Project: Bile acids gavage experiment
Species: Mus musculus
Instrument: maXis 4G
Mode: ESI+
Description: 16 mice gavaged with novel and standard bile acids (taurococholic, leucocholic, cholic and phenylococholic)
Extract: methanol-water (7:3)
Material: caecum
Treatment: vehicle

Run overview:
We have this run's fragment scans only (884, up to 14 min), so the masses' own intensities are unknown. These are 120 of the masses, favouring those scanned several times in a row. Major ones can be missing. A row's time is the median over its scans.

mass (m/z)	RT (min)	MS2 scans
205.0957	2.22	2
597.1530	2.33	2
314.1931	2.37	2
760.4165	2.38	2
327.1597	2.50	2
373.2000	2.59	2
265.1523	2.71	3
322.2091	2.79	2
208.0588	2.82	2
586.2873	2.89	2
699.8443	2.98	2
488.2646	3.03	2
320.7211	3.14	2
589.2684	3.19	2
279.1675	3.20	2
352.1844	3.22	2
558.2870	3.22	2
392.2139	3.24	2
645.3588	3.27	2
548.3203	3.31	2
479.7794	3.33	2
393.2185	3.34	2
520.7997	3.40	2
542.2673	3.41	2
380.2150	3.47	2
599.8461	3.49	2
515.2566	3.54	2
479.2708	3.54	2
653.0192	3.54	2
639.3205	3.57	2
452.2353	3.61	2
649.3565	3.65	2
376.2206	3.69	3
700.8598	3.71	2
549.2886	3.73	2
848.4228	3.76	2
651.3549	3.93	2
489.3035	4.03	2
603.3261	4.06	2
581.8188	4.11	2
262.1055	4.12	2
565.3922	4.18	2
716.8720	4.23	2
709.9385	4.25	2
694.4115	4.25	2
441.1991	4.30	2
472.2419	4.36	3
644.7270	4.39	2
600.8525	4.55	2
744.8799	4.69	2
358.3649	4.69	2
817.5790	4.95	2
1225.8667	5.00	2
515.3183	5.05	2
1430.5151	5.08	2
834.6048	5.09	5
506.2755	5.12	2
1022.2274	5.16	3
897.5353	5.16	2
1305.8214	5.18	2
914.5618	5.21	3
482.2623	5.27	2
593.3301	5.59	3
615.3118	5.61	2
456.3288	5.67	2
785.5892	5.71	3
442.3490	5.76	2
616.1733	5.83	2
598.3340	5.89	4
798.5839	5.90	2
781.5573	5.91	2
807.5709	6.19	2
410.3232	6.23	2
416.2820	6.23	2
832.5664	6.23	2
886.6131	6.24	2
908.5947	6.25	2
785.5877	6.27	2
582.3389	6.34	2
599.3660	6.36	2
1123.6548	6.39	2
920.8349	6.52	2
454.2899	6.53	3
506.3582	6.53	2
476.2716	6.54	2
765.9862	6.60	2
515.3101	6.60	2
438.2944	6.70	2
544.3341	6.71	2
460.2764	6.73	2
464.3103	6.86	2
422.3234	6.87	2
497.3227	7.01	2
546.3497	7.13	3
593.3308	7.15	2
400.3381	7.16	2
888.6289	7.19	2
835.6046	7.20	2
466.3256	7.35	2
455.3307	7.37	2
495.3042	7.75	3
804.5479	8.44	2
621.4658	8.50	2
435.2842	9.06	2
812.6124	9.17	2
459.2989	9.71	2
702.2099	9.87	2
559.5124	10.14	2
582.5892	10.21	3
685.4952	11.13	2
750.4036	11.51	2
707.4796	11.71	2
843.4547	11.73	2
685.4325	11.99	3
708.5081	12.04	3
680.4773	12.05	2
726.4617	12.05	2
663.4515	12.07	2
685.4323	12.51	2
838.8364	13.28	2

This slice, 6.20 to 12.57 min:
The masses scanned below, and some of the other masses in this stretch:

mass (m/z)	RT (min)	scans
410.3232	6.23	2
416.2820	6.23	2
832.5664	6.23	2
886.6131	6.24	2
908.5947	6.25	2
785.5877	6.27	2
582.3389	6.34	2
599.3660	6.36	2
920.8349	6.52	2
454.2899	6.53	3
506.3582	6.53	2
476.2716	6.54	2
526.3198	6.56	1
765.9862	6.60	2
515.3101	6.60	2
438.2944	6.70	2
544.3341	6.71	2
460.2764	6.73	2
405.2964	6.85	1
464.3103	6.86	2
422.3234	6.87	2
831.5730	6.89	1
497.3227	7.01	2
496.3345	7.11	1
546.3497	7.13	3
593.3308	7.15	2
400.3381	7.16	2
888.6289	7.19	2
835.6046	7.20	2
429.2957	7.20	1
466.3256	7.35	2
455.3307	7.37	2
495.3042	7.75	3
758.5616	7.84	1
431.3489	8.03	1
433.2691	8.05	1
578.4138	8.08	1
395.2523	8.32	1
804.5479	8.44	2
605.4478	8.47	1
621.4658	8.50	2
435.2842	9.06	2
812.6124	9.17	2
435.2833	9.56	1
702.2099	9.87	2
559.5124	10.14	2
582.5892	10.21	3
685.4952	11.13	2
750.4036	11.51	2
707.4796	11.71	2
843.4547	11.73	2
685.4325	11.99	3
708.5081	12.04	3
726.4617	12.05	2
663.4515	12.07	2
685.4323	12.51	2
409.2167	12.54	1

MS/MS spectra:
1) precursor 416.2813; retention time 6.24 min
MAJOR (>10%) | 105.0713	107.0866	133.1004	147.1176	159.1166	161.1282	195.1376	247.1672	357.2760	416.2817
[M+Na]+ of C24H40O4; a weak lead is ChenoDeoxyCholic acid, CC(CCC(=O)O)C1CCC2C3C(O)CC4CC(O)CCC4(C)C3CCC12C or something close to it. What was isolated is the M+1 isotope of that ion.

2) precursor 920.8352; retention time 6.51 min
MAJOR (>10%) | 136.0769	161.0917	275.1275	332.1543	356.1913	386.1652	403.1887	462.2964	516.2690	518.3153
Low-mass fragments fit 161.0917 C6H13N2O3+, 136.0769 C8H10NO+. Formula: undetermined. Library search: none.

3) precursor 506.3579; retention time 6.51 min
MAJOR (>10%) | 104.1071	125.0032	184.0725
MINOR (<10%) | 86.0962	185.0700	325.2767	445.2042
Ion formula C26H53NO6P+; adduct and structure open.

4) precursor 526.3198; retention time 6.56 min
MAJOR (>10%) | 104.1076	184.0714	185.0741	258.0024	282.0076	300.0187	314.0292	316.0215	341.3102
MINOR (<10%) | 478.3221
Best ion formula, uncertain: C26H50NNaO6P+. This ion alone may not settle the call.

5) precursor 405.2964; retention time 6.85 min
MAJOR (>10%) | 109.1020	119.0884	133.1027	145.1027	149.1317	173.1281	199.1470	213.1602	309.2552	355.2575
Ion C25H41O4+, likely [M+H]+ of C25H40O4; structure open.

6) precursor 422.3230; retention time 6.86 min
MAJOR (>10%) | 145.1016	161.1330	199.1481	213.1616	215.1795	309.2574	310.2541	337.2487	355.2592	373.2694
Appears at about the same time as scan 5, and the two masses fit one molecule, C25H40O4, as [M+H]+ there and [M+NH4]+ here. That would make the ion C25H44NO4+.
Peaks:
  145.1016 C11H13+
  161.1330 C12H17+
  199.1481 C15H19+
  215.1795 C16H23+
  309.2574 C23H33+
  310.2541 C22H32N+

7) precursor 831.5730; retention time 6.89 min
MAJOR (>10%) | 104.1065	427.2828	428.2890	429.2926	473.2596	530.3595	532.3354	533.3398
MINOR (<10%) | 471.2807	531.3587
[2M+Na]+ of C25H40O4; a weak lead is methyl (3alpha)-3-hydroxy-12-oxocholan-24-oate, COC(=O)CCC(C)C1CCC2C3CCC4CC(O)CCC4(C)C3CC(=O)C12C or something close to it. This ion alone may not settle the call.
Peaks:
  532.3354 C29H49NaO7+•

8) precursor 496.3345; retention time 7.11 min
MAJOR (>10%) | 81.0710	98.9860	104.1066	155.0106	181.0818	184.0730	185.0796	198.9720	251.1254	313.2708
Lipid: LPC 16:0 (C24H50NO7P, [M+H]+). The spectrum gives chain length, not branching or attachment site.
Peaks:
  81.0710 C6H9+
  104.1066 C5H14NO+
  155.0106 C3H8O5P+
  184.0730 C5H15NO4P+

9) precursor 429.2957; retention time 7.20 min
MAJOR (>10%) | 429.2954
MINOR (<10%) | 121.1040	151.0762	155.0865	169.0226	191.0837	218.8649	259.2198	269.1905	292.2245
Best ion formula, uncertain: C25H42NaO4+. This ion alone may not settle the call.

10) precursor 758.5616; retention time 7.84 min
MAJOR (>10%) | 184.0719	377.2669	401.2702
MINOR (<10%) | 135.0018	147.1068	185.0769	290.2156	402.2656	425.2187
Ion formula C42H81NO8P+; adduct and structure open.

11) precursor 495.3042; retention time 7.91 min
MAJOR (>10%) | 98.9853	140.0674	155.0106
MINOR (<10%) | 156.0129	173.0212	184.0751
Ion C24H48O8P+, likely [M+H]+ of C24H47O8P; structure open. Class: Glycerophospholipids.
Peaks:
  98.9853 H4O4P+
  155.0106 C3H8O5P+

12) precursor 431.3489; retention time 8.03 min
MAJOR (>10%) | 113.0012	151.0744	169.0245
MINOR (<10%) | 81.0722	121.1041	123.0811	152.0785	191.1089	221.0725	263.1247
Low-mass fragments fit 169.0245 C6H5N2O4+, 123.0811 C8H11O+. Formula: undetermined. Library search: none.

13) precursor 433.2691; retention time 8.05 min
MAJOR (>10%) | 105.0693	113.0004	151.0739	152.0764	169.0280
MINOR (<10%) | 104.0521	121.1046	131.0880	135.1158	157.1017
Low-mass fragments fit 157.1017 C12H13+, 105.0693 C8H9+. Formula: undetermined. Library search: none.

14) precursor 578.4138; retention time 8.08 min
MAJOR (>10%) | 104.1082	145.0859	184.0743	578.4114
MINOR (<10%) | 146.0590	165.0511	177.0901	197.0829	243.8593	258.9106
Level 3: LPC 22:1 | C30H60NO7P | [M+H]+. Double-bond position and branching are not determined.
Peaks:
  145.0859 C7H13O3+
  184.0743 C5H15NO4P+

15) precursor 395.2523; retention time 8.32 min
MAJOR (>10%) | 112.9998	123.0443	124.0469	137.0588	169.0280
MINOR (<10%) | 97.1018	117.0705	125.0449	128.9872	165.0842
Low-mass fragments fit 123.0443 C7H7O2+, 117.0705 C9H9+, 97.1018 C7H13+. Ranked ion formulas (unconfirmed): C19H40O6P+ 0.49. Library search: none.

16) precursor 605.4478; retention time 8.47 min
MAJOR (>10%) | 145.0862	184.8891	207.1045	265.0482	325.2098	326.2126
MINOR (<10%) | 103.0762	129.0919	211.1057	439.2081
Low-mass fragments fit 129.0919 C7H13O2+, 103.0762 C5H11O2+. Formula: undetermined. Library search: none.

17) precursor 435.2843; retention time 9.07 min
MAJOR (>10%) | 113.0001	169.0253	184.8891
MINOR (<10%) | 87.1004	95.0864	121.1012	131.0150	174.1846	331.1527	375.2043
Best ion formula, uncertain: C22H44O6P+. This scan alone may not settle the call.
Peaks:
  95.0864 C7H11+
  113.0001 CH6O4P+
  121.1012 C9H13+

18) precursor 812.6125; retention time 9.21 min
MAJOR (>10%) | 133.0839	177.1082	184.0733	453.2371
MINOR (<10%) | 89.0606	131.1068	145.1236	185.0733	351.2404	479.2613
Likely the lipid PC 38:3 (C46H86NO8P, [M+H]+).
Peaks:
  131.1068 C7H15O2+
  145.1236 C8H17O2+
  184.0733 C5H15NO4P+

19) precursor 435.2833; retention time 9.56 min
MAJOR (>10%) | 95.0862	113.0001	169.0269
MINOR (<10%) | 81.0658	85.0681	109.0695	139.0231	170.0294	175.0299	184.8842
Ion C22H44O6P+, likely [M+H]+ of C22H43O6P; structure open.
Possible structures for C22H43O6P [M+H]+ (probability):
  CCCCCCCCC=CCCCCCCC=COCC(O)COP(=O)(O)OC (in silico) 15%
  not listed 85%
Peaks:
  95.0862 C7H11+
  113.0001 CH6O4P+
  169.0269 C4H10O5P+

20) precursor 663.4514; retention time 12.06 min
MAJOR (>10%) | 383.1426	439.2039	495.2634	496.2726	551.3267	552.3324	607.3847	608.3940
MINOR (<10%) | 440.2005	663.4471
Neutral formula C42H63O4P ([M+H]+); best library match Tris(2,4-di-tert-butylphenyl)phosphate, SMILES CC(C)(C)c1ccc(OP(=O)(Oc2ccc(C(C)(C)C)cc2C(C)(C)C)Oc2ccc(C(C)(C)C)cc2C(C)(C)C)c(C(C)(C)C)c1. Compound class: Organic acids and derivatives / Organic phosphoric acids and derivatives.
Peaks:
  383.1426 C22H24O4P+
  439.2039 C26H32O4P+
  496.2726 C30H41O4P+•
  551.3267 C34H48O4P+ (loss of C8H16)
  663.4471 C42H64O4P+ precursor

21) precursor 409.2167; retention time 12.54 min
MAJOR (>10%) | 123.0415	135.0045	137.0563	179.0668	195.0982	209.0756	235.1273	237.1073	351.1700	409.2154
Formula: undetermined. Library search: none.

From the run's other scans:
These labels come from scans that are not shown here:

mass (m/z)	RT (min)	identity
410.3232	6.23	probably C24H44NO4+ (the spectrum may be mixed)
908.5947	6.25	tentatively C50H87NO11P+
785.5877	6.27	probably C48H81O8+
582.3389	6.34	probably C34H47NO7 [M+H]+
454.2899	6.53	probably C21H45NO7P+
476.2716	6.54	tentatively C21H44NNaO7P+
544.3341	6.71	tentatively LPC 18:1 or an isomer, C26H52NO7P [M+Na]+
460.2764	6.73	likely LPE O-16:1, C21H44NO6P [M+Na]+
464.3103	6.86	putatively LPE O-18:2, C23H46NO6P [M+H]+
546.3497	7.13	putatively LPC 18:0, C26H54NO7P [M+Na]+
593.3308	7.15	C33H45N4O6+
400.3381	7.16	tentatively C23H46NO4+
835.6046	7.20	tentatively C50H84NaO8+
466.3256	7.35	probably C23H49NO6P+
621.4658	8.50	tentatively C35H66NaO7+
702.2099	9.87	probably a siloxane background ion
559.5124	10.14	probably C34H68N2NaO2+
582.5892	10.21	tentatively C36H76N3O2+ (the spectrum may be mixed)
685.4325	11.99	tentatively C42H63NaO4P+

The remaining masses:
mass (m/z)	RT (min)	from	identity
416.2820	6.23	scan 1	perhaps an isotope peak of C24H40NaO4+
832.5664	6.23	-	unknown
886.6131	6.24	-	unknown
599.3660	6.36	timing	probably [M+NH4]+ of the molecule that gives 582.3389 (C34H47NO7)
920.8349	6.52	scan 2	unknown
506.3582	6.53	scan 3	probably C26H53NO6P+
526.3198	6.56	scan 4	tentatively C26H50NNaO6P+
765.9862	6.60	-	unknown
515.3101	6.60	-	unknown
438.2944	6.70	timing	probably [M+H]+ of the molecule that gives 460.2764 (likely LPE O-16:1)
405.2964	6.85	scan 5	probably C25H40O4 [M+H]+
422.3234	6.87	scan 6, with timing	probably [M+NH4]+ of the molecule that gives 405.2964 (C25H40O4)
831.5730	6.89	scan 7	tentatively methyl (3alpha)-3-hydroxy-12-oxocholan-24-oate or an isomer, C25H40O4 [2M+Na]+
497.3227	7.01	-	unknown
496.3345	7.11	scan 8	LPC 16:0, C24H50NO7P [M+H]+
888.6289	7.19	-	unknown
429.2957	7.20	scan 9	tentatively C25H42NaO4+
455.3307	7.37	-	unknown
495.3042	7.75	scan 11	probably C24H47O8P [M+H]+
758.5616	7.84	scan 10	probably C42H81NO8P+
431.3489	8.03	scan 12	unknown
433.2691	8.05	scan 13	unknown
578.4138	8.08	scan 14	LPC 22:1, C30H60NO7P [M+H]+
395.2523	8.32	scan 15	unknown
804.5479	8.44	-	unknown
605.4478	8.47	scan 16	unknown
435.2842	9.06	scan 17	tentatively C22H44O6P+
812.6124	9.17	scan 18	likely PC 38:3, C46H86NO8P [M+H]+
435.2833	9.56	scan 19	probably C22H43O6P [M+H]+
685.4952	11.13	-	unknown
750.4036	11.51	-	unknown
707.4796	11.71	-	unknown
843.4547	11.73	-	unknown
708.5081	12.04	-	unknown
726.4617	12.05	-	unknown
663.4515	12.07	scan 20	putatively Tris(2,4-di-tert-butylphenyl)phosphate, C42H63O4P [M+H]+, usually a lab contaminant
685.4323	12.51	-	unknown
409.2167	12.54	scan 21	unknown

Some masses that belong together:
- At 6.34 min, 2 masses probably come from one molecule, C34H47NO7: 582.3389 [M+H]+ and 599.3660 [M+NH4]+.
- At 6.73 min, 2 masses probably come from one molecule, likely LPE O-16:1 (C21H44NO6P): 460.2764 [M+Na]+ and 438.2944 [M+H]+.
- At 6.85 min, 2 masses probably come from one molecule, C25H40O4: 405.2964 [M+H]+ and 422.3234 [M+NH4]+.